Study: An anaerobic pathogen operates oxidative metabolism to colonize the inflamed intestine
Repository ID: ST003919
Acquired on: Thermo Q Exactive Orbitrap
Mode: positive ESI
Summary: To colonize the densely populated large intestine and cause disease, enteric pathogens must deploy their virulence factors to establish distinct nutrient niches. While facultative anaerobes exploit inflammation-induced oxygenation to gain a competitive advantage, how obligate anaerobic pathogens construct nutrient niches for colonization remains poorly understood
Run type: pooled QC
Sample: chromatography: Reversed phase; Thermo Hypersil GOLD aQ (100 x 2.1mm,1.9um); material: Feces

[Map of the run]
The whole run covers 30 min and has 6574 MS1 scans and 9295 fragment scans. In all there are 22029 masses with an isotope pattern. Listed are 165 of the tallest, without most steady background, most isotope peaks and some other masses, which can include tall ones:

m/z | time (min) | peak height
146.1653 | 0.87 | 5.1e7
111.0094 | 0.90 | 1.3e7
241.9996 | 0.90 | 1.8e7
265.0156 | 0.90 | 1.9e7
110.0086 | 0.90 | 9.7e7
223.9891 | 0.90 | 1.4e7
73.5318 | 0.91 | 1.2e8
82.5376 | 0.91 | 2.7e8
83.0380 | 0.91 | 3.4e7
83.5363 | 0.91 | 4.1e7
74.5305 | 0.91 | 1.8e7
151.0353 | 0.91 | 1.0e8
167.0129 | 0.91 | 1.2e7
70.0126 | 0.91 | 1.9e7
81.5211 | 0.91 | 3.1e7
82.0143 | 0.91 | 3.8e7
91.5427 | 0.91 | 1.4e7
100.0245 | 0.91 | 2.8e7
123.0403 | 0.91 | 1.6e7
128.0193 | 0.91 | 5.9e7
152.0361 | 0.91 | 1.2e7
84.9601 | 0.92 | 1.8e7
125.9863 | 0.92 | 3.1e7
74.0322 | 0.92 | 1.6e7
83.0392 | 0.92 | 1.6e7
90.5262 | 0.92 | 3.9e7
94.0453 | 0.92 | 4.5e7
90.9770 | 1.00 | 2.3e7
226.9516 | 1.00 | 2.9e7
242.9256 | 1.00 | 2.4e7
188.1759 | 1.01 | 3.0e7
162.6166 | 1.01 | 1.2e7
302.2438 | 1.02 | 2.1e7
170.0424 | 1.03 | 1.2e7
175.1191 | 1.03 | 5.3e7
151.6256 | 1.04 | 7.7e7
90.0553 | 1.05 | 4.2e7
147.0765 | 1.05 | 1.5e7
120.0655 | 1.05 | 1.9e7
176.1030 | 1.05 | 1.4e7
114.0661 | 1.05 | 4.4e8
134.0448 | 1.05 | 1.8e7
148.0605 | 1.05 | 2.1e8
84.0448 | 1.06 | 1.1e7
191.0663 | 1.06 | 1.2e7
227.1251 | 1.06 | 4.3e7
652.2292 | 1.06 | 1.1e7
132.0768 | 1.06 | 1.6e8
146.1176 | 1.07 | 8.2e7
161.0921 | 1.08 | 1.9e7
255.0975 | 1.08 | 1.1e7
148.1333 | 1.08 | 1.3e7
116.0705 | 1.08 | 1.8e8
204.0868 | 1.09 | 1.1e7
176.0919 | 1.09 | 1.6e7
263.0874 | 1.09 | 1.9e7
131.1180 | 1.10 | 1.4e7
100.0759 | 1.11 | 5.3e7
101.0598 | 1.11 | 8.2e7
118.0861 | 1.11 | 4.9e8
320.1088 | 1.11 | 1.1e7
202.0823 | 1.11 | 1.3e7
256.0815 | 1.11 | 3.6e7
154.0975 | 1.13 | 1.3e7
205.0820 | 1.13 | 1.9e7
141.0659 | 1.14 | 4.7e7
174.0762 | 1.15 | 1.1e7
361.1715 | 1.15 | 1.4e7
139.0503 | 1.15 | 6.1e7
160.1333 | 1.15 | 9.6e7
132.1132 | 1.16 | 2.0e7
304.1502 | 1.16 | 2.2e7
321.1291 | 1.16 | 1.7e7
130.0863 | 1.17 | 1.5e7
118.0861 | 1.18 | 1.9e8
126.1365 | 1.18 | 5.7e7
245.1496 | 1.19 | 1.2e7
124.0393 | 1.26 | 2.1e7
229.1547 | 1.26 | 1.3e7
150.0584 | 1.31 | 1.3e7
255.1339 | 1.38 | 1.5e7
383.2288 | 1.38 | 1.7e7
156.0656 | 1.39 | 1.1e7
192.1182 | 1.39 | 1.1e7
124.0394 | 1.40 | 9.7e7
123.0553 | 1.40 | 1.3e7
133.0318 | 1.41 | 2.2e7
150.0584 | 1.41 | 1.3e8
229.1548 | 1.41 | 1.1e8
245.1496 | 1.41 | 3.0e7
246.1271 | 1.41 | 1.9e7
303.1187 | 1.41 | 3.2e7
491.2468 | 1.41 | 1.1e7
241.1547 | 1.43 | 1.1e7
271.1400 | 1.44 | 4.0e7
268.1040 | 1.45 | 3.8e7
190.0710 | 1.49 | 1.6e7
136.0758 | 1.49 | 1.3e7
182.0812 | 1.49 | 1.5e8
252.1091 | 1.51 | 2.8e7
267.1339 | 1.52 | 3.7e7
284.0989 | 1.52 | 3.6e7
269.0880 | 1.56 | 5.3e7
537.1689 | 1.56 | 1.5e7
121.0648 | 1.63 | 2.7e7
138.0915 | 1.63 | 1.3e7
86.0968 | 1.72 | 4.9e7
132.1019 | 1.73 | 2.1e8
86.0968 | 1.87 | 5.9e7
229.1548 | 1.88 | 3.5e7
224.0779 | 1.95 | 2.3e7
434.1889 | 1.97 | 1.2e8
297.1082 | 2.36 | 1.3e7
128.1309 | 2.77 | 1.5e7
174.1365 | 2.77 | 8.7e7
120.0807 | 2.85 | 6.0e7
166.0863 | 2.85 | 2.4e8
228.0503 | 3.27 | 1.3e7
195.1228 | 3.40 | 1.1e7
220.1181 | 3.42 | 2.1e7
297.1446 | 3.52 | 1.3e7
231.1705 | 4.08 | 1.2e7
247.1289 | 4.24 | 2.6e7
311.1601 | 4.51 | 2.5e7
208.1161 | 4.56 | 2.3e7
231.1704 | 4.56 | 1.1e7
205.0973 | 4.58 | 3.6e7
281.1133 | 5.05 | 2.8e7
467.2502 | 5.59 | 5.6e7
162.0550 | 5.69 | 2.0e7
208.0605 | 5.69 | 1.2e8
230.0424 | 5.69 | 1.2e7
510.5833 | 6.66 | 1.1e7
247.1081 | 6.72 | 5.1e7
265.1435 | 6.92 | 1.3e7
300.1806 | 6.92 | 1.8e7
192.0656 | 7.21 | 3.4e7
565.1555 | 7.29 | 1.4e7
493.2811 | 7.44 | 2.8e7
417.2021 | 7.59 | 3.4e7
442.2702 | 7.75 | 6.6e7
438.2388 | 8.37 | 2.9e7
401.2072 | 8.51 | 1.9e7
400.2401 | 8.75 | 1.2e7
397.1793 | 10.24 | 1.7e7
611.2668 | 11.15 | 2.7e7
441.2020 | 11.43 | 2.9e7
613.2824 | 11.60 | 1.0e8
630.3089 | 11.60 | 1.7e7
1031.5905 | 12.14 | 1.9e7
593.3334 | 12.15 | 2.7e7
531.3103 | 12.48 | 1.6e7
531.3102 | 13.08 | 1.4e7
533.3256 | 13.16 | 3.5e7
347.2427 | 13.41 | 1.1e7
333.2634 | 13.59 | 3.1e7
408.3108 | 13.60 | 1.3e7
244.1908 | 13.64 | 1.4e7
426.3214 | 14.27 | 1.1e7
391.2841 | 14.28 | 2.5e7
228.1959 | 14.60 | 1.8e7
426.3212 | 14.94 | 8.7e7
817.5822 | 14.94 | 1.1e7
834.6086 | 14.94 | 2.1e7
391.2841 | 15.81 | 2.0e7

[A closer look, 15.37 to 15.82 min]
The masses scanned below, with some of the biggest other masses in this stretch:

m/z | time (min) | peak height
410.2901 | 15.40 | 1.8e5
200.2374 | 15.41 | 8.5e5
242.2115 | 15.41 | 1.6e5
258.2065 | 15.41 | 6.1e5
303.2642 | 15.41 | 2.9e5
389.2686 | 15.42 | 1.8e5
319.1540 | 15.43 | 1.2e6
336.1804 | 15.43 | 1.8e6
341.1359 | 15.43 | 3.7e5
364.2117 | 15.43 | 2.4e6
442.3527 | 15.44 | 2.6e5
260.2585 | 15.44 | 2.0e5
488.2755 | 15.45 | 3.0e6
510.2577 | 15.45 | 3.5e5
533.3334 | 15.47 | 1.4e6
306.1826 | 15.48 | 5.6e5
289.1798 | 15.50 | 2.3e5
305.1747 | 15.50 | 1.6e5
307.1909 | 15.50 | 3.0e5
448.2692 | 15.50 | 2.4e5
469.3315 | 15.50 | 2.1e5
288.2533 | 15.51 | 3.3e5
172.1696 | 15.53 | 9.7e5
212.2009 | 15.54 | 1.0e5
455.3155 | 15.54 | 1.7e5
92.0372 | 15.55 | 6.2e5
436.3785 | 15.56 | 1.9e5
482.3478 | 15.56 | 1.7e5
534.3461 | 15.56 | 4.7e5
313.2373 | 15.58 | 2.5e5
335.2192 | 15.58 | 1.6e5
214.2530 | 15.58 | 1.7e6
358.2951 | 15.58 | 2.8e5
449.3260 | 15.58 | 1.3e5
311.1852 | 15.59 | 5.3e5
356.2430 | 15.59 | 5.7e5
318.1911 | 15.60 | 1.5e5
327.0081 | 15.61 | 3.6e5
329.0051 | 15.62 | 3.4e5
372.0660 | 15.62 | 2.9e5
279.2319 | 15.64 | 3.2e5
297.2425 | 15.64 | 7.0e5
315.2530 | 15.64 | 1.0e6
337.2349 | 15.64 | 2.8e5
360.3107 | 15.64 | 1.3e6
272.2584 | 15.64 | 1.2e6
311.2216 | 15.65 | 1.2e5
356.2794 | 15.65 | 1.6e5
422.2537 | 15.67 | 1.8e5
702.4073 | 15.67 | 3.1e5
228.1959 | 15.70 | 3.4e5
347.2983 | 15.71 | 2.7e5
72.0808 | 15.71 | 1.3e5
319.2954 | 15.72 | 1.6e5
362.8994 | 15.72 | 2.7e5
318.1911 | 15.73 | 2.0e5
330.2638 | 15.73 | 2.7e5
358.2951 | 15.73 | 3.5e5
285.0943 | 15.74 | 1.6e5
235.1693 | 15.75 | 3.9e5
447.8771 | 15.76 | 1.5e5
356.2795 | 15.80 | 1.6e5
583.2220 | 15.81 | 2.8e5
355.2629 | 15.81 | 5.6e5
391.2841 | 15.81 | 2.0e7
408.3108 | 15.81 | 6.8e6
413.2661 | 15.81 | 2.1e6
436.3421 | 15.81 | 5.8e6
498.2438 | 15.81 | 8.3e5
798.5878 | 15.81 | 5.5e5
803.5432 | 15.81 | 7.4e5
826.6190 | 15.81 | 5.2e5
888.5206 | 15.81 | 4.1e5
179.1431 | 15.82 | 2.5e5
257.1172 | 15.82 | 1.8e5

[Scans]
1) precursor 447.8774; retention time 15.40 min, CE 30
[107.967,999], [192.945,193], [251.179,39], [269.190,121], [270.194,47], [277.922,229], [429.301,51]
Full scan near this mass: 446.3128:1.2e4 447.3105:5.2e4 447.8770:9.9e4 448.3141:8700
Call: Likely salt cluster ion: N5O15Na6+.

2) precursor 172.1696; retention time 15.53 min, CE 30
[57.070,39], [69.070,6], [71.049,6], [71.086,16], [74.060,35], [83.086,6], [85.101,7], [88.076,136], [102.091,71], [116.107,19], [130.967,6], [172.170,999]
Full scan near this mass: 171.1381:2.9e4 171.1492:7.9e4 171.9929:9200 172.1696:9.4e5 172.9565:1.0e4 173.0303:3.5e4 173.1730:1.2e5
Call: Mass differences fit C4H8 to 116.107. Assigned product ions: 102.091 C5H12NO+, 88.076 C4H10NO+, 74.060 C3H8NO+, 57.070 C4H9+. [M+H]+ of C10H21NO, probably Decanamide, CCCCCCCCCC(N)=O. Class: Fatty Acyls.
Structure candidates for C10H21NO [M+H]+, most likely first:
Decanamide, CCCCCCCCCC(N)=O: 0.74
other: 0.26

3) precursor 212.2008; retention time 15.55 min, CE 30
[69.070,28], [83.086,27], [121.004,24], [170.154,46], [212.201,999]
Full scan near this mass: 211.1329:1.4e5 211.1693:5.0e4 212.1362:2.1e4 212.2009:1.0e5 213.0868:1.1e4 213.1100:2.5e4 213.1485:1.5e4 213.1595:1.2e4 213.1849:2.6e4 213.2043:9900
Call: Mass differences fit C3H6 to 170.154. Assigned ions: 170.154 C10H20NO+, 83.086 C6H11+, 69.070 C5H9+. [M+H]+ of C13H25NO, probably N-Ethyl-4-menthane-3-carboxamide, CCNC(=O)C1CC(C)CCC1C(C)C.
Structure candidates for C13H25NO [M+H]+, most likely first:
N-Ethyl-4-menthane-3-carboxamide, CCNC(=O)C1CC(C)CCC1C(C)C: 0.71
N,4-di(propan-2-yl)cyclohexane-1-carboxamide, CC(C)NC(=O)C1CCC(C(C)C)CC1: 0.04
other: 0.25

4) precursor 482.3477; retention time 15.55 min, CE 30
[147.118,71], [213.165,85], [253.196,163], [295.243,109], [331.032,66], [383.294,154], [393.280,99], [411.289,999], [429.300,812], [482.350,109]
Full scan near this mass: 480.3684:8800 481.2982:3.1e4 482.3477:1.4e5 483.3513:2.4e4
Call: Peaks explained: 429.300 C27H41O4+, 411.289 C27H39O3+. The ion is C27H48NO6+.

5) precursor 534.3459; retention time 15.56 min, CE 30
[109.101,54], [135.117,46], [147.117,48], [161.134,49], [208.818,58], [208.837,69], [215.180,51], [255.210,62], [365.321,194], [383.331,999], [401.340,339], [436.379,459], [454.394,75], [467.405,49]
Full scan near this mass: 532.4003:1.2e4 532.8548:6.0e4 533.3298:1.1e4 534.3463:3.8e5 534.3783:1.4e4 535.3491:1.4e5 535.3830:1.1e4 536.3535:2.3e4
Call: Assigned product ions: 436.379 C27H50NO3+, 255.210 C19H27+, 109.101 C8H13+. The ion is C27H52NO7S+.

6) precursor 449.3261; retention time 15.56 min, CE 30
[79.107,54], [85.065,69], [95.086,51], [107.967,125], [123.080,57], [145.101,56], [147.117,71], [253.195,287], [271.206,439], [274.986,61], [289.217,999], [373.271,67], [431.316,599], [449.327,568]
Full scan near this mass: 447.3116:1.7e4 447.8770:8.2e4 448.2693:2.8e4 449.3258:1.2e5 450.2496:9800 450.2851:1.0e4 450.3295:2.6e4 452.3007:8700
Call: Fragments: 431.316 C27H43O4+, 289.217 C19H29O2+, 271.206 C19H27O+, 147.117 C11H15+. Ion C27H45O5+, likely [M+H]+ of C27H44O5; structure open. Class: Steroids and steroid derivatives.

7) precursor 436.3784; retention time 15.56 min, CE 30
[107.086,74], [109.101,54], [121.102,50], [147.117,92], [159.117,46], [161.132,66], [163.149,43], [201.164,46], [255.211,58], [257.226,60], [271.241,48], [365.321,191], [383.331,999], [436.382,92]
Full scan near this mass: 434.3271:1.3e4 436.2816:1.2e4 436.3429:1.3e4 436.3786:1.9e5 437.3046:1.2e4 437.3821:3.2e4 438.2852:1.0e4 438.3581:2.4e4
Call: Comes out with scan 5, which has this ion among its fragments, so it may be a piece broken off in the ion source. Without that clue: Assigned product ions: 383.331 C27H43O+, 365.321 C27H41+, 147.117 C11H15+. The ion is C27H50NO3+. Class: Steroids and steroid derivatives.

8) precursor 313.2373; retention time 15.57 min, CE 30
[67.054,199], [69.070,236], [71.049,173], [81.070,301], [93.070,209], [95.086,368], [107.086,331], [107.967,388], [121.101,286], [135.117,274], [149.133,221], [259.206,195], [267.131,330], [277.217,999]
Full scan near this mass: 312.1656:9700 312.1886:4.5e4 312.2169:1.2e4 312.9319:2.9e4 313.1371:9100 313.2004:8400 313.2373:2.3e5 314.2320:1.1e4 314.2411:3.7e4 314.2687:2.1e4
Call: Peaks explained: 277.217 C18H29O2+, 95.086 C7H11+. The ion is C18H33O4+.

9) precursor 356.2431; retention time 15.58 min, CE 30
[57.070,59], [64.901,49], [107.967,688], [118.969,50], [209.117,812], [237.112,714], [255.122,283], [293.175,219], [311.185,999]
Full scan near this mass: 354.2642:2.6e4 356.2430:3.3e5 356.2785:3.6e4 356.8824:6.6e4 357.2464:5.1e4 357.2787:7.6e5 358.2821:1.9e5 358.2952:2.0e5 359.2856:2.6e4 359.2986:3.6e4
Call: Mass differences fit C2H7N to 311.185. Fragments: 311.185 C17H27O5+, 293.175 C17H25O4+, 255.122 C13H19O5+, 209.117 C12H17O3+. Ion C19H34NO5+, likely [M+NH4]+ of C19H30O5; structure open.

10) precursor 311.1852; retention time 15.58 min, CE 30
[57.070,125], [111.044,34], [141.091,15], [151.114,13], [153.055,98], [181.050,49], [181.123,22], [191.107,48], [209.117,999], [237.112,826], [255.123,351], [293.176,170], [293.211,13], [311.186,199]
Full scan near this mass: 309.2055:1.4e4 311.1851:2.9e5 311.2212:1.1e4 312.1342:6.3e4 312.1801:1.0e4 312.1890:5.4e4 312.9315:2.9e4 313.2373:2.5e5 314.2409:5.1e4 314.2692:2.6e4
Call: Comes out with scan 9, whose fragments include this mass, so it may be a piece broken off in the ion source. From this scan alone: Mass differences fit H2O to 293.176, C4H8 to 255.123. Peaks explained: 255.123 C13H19O5+, 237.112 C13H17O4+, 209.117 C12H17O3+. Ion formula probably C17H27O5+.

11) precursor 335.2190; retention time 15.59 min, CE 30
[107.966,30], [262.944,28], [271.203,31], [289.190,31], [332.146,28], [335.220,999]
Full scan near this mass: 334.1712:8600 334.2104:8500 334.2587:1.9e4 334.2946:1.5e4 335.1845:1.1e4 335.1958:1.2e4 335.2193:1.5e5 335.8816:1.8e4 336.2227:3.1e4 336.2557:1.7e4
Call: Mass differences fit CH2O2 + H2O to 271.203. Ion formula probably C18H32NaO4+.

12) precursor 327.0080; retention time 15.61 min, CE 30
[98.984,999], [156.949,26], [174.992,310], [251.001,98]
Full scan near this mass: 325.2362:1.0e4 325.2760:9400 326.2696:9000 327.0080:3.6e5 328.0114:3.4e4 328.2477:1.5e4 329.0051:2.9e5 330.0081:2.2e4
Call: Ion formula probably C9H19Cl3O4P+.

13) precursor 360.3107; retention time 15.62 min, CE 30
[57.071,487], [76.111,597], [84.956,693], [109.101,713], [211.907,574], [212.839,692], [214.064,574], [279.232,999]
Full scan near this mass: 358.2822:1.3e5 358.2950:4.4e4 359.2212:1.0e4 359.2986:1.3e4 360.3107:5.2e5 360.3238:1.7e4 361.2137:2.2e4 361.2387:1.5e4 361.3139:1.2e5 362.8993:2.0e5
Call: Fragment formulas: 279.232 C18H31O2+, 109.101 C8H13+, 57.071 C4H9+. Ion formula probably C20H42NO4+. Much of the strong signal is not assigned to this ion.

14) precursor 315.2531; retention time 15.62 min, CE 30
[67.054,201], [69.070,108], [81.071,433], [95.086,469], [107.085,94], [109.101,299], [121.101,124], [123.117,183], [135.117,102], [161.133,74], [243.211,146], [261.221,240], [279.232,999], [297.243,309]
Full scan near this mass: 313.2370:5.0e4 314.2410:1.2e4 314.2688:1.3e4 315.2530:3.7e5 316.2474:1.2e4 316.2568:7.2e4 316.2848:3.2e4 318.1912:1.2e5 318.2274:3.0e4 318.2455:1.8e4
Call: The ion is C18H35O4+.

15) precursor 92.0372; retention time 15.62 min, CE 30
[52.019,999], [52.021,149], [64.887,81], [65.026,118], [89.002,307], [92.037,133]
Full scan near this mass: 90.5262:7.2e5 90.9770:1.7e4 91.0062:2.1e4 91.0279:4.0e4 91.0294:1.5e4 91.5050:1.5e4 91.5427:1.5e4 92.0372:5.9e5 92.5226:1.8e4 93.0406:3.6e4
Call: Mass differences fit HCN to 65.026. By mass alone: 52.019 C3H2N+. Formula: undetermined. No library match.

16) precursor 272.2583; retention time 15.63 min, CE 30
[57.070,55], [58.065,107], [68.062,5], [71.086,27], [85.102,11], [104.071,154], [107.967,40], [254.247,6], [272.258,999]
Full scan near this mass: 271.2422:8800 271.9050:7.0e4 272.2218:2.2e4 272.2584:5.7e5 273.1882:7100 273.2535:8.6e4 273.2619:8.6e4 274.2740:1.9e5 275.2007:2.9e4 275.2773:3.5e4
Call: Assigned product ions: 104.071 C4H10NO2+, 71.086 C5H11+, 58.065 C3H8N+, 57.070 C4H9+. [M+H]+ of C16H33NO2; probably 2-(Dodecyldimethylammonio)acetate, CCCCCCCCCCCC[N+](C)(C)CC(=O)[O-] or a near isomer.

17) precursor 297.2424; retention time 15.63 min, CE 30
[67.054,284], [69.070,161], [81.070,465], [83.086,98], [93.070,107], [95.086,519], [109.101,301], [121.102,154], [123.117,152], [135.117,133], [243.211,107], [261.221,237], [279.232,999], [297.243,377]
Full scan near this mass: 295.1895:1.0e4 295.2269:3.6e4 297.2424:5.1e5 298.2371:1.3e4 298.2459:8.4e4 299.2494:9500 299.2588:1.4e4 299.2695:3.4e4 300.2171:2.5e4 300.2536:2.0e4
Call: Appears at about the same time as scan 14, and together they fit one molecule, C18H34O4, as [M+H]+ there and [M+H-H2O]+ here. The ion is then C18H33O3+.

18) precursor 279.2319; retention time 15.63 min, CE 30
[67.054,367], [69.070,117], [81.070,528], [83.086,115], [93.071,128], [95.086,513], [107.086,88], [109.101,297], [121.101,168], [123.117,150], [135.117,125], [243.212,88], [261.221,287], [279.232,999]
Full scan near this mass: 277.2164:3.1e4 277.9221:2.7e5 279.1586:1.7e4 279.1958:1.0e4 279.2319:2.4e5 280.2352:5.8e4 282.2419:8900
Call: Elutes with scan 13, which has this ion among its fragments, so it may be a piece broken off in the ion source. Going by this scan only: Peaks explained: 261.221 C18H29O+, 121.101 C9H13+, 109.101 C8H13+, 95.086 C7H11+, 81.070 C6H9+, 67.054 C5H7+. The ion is C18H31O2+. Class: Fatty Acyls.

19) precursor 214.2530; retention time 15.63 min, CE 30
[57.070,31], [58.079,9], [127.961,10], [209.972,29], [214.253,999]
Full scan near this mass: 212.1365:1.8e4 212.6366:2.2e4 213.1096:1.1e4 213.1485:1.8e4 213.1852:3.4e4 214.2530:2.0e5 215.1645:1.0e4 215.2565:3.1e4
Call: The ion is C14H32N+.

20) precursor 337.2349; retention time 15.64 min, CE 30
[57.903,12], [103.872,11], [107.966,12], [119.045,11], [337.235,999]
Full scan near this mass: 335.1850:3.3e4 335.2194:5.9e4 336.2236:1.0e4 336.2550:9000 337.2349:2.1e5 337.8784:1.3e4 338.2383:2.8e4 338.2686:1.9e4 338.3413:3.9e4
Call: Appears at about the same time as scan 14, and together they fit one molecule, C18H34O4, as [M+H]+ there and [M+Na]+ here. That would make the ion C18H34NaO4+.

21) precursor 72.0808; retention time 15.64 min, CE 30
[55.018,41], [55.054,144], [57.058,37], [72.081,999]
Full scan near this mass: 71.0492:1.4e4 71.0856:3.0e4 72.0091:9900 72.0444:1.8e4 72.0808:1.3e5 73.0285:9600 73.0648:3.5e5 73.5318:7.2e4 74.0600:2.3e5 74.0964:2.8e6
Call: Mass differences fit NH3 to 55.054. The ion is C4H10N+.

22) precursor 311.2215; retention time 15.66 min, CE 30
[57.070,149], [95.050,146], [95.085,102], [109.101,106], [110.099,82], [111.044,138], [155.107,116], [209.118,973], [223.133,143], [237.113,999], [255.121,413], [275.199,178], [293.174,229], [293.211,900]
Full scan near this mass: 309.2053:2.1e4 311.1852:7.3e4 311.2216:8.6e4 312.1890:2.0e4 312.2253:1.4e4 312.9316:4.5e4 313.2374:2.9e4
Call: Mass differences fit H2O to 293.211. Ion formula probably C18H31O4+. Another ion of the same compound would help confirm this.

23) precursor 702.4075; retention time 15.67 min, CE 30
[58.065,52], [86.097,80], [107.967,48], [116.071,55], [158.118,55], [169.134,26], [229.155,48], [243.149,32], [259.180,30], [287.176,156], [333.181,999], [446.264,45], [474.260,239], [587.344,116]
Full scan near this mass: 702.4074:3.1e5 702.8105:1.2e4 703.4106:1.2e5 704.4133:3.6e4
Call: Fragments: 474.260 C25H36N3O6+, 333.181 C18H25N2O4+, 287.176 C17H23N2O2+. Ion C36H56N5O9+, likely [M+H]+ of C36H55N5O9; structure open.

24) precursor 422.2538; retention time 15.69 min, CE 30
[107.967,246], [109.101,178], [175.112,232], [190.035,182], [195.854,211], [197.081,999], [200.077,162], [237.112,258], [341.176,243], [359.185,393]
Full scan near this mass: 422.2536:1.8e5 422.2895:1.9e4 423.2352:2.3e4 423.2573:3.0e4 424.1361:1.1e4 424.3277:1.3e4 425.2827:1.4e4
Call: Fragments: 359.185 C21H27O5+, 197.081 C10H13O4+. Ion formula probably C23H36NO6+.
Structure candidates for C23H35NO6 [M+H]+, most likely first:
CCCCCCCCCC(=CC1=C(C)C(=O)C(OC)=C(OC)C1=O)C(=O)NCCO: 0.12
other: 0.88

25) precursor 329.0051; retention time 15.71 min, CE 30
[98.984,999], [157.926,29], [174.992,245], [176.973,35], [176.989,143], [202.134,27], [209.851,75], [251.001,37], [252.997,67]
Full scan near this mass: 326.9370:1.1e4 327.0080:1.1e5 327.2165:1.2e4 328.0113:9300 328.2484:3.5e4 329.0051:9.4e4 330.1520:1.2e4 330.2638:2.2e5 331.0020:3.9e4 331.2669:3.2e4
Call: Ion formula probably C9H19Cl3O4P+. What was isolated is the M+2 isotope of that ion.

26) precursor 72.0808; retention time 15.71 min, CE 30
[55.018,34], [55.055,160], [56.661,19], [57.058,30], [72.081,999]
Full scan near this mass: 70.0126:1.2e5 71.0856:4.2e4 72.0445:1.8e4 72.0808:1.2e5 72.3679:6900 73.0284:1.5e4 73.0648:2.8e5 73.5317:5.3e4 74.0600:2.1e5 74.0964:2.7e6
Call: Mass differences fit NH3 to 55.055. The ion is C4H10N+.

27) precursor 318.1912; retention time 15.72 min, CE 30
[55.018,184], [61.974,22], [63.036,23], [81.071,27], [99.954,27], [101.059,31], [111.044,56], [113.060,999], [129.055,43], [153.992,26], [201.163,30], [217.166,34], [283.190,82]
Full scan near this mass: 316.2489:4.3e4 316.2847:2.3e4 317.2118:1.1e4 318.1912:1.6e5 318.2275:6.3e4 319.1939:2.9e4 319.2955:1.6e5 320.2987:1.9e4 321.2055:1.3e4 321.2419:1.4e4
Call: Fragments: 129.055 C6H9O3+, 113.060 C6H9O2+, 111.044 C6H7O2+, 55.018 C3H3O+. Ion C15H28NO6+, likely [M+NH4]+ of C15H24O6; structure open.
Structure candidates for C15H24O6 [M+NH4]+, most likely first:
2-[2-(2-prop-2-enoyloxypropoxy)propoxy]propyl prop-2-enoate, C=CC(=O)OCC(C)OCC(C)OCC(C)OC(=O)C=C: 0.23
C=CC(=O)OCC(C)OCC(C)OC(C)COC(=O)C=C: 0.17
C=CC(=O)OC(C)COCC(C)OCC(C)OC(=O)C=C: 0.10
3-[3-(3-prop-2-enoyloxypropoxy)propoxy]propyl prop-2-enoate, C=CC(=O)OCCCOCCCOCCCOC(=O)C=C: 0.04
other: 0.46

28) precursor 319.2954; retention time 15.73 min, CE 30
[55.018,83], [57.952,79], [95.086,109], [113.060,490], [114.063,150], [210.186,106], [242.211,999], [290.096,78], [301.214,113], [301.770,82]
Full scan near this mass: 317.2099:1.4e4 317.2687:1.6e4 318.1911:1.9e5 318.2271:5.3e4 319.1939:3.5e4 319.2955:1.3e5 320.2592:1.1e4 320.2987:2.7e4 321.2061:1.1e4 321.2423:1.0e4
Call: By mass alone: 113.060 C6H9O2+, 55.018 C3H3O+. Ranked ion formulas (unconfirmed): C17H39N2O3+, score 0.32. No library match.

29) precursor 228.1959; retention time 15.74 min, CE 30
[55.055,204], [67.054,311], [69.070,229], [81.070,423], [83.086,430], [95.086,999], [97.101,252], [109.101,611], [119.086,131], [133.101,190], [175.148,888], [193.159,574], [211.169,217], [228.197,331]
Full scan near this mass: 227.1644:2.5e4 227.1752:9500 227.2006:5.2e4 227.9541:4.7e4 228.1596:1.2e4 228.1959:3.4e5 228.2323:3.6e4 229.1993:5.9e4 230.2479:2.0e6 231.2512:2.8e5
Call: Fragment formulas: 193.159 C13H21O+, 175.148 C13H19+, 109.101 C8H13+, 95.086 C7H11+. The ion is C13H26NO2+.

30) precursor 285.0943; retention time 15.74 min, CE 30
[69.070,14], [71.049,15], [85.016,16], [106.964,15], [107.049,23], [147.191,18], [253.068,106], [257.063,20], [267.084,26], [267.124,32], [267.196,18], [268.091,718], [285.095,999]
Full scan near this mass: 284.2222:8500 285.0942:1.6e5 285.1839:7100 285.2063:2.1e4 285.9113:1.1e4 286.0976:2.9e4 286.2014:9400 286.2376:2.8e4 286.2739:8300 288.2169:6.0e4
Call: Mass differences fit CH4O to 253.068. Ranked ion formulas (unconfirmed): C17H17O2S+, score 0.30; C11H18NaO7+, score 0.24. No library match.

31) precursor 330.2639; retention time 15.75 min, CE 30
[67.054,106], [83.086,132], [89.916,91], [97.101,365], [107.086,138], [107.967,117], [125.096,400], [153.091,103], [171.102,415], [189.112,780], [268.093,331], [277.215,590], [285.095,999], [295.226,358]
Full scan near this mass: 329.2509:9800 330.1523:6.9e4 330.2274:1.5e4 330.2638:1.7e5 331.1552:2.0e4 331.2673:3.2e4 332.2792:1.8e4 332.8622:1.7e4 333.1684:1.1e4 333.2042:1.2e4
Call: Mass differences fit H2O + NH3 to 295.226. Peaks explained: 189.112 C9H17O4+, 171.102 C9H15O3+. Ion formula probably C18H36NO4+.
Structure candidates for C18H32O4 [M+NH4]+, most likely first:
9-[(Z)-non-2-enoxy]-9-oxononanoic acid, CCCCCCC=CCOC(=O)CCCCCCCC(=O)O: 0.32
other: 0.68

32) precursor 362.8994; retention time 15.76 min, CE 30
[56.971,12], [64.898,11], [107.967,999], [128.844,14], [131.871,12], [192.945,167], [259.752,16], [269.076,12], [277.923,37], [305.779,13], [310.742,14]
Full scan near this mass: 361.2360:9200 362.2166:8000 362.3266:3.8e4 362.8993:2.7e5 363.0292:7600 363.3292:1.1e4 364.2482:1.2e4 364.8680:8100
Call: Likely salt cluster ion: N4O12Na5+.

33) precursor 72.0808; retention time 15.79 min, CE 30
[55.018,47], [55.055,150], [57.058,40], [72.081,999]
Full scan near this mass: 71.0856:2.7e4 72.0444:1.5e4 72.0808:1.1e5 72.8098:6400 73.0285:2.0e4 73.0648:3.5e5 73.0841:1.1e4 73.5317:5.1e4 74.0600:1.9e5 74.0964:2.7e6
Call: Mass differences fit NH3 to 55.055. The ion is C4H10N+.

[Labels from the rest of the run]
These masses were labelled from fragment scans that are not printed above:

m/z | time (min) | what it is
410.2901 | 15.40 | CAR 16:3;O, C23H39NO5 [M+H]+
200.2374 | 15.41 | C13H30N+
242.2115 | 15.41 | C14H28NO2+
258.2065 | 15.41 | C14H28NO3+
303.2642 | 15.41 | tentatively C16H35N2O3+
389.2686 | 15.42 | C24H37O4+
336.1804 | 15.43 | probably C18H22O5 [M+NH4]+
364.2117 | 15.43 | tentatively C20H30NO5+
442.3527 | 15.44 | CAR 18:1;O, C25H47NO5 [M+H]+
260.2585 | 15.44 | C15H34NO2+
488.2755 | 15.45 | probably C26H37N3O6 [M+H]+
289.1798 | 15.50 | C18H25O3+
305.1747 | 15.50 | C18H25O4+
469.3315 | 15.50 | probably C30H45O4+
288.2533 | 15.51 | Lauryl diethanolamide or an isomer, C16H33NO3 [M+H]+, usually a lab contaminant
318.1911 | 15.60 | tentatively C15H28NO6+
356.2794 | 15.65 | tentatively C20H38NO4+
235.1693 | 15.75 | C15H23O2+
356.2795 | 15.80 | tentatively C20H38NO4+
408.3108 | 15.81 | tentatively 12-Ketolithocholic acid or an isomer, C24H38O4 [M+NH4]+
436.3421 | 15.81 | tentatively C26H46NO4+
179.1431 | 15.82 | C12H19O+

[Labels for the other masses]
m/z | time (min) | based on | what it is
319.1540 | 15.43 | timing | probably [M+H]+ of the molecule that gives 336.1804 (C18H22O5)
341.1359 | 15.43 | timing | probably [M+Na]+ of the molecule that gives 336.1804 (C18H22O5)
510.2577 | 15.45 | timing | probably [M+Na]+ of the molecule that gives 488.2755 (C26H37N3O6)
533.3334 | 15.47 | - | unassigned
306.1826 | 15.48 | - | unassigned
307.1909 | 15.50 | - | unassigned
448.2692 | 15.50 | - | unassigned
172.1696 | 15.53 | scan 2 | likely Decanamide, C10H21NO [M+H]+
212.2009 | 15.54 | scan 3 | likely N-Ethyl-4-menthane-3-carboxamide, C13H25NO [M+H]+
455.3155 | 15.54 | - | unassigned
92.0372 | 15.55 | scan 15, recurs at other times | unassigned (perhaps background, or a peak's tail)
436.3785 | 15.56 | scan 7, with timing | C27H50NO3+, probably an in-source fragment of the molecule that gives 534.3461 (C27H52NO7S+)
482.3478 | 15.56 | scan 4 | C27H48NO6+
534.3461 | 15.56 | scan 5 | probably C27H52NO7S+
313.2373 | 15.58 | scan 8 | C18H33O4+
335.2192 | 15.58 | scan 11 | tentatively C18H32NaO4+
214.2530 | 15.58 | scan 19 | probably C14H32N+
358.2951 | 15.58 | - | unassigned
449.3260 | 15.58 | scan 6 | probably C27H44O5 [M+H]+
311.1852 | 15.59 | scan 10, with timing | C17H27O5+, probably an in-source fragment of the molecule that gives 356.2430 (C19H30O5)
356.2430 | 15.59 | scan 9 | probably C19H30O5 [M+NH4]+
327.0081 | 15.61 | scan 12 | tentatively C9H19Cl3O4P+
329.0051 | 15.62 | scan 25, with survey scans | probably an isotope peak of 327.0081
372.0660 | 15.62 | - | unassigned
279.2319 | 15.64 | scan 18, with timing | C18H31O2+, probably an in-source fragment of the molecule that gives 360.3107 (tentatively C20H42NO4+)
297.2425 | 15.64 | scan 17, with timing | probably [M+H-H2O]+ of the molecule that gives 315.2530 (C18H34O4)
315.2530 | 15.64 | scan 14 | C18H35O4+, which with 337.2349 and 297.2425 fits [M+H]+ of C18H34O4
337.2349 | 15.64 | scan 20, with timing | probably [M+Na]+ of the molecule that gives 315.2530 (C18H34O4)
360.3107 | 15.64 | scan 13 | tentatively C20H42NO4+ (the spectrum may be mixed)
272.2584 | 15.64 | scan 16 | likely 2-(Dodecyldimethylammonio)acetate or an isomer, C16H33NO2 [M+H]+, usually a lab contaminant
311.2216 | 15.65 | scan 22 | tentatively C18H31O4+
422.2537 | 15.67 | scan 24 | tentatively C23H36NO6+
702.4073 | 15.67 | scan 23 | probably C36H55N5O9 [M+H]+
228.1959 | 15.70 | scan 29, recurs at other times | C13H26NO2+ (perhaps background, or a peak's tail)
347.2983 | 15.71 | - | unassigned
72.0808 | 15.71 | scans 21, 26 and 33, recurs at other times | C4H10N+ (perhaps background, or a peak's tail)
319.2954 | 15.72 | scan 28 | unassigned
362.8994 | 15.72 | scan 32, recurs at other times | probably a salt cluster ion (perhaps background, or a peak's tail)
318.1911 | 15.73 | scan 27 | probably C15H24O6 [M+NH4]+
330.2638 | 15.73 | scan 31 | tentatively C18H36NO4+
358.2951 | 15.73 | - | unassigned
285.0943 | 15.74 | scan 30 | unassigned
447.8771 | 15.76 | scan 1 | probably a salt cluster ion
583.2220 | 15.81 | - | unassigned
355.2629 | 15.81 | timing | probably [M+H-2H2O]+ of the molecule that gives 408.3108 (tentatively 12-Ketolithocholic acid or an isomer)
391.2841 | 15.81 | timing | probably [M+H]+ of the molecule that gives 408.3108 (tentatively 12-Ketolithocholic acid or an isomer)
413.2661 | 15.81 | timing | probably [M+Na]+ of the molecule that gives 408.3108 (tentatively 12-Ketolithocholic acid or an isomer)
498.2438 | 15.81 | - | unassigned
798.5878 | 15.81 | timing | probably [2M+NH4]+ of the molecule that gives 408.3108 (tentatively 12-Ketolithocholic acid or an isomer)
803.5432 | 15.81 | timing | probably [2M+Na]+ of the molecule that gives 408.3108 (tentatively 12-Ketolithocholic acid or an isomer)
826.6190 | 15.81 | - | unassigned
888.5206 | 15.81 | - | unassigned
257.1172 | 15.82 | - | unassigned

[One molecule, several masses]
- At 15.43 min, 3 masses probably come from one molecule, C18H22O5: 336.1804 [M+NH4]+, 319.1540 [M+H]+ and 341.1359 [M+Na]+.
- At 15.45 min, 2 masses probably come from one molecule, C26H37N3O6: 488.2755 [M+H]+ and 510.2577 [M+Na]+.
- At 15.59 min, 2 masses probably come from one molecule, C19H30O5: 356.2430 [M+NH4]+ and 311.1852 fragment.
- At 15.64 min, 3 masses probably come from one molecule, C18H34O4: 315.2530 [M+H]+, 337.2349 [M+Na]+ and 297.2425 [M+H-H2O]+.
- At 15.81 min, 6 masses probably come from one molecule, tentatively 12-Ketolithocholic acid or an isomer (C24H38O4): 408.3108 [M+NH4]+, 391.2841 [M+H]+, 413.2661 [M+Na]+, 355.2629 [M+H-2H2O]+, 803.5432 [2M+Na]+ and 798.5878 [2M+NH4]+.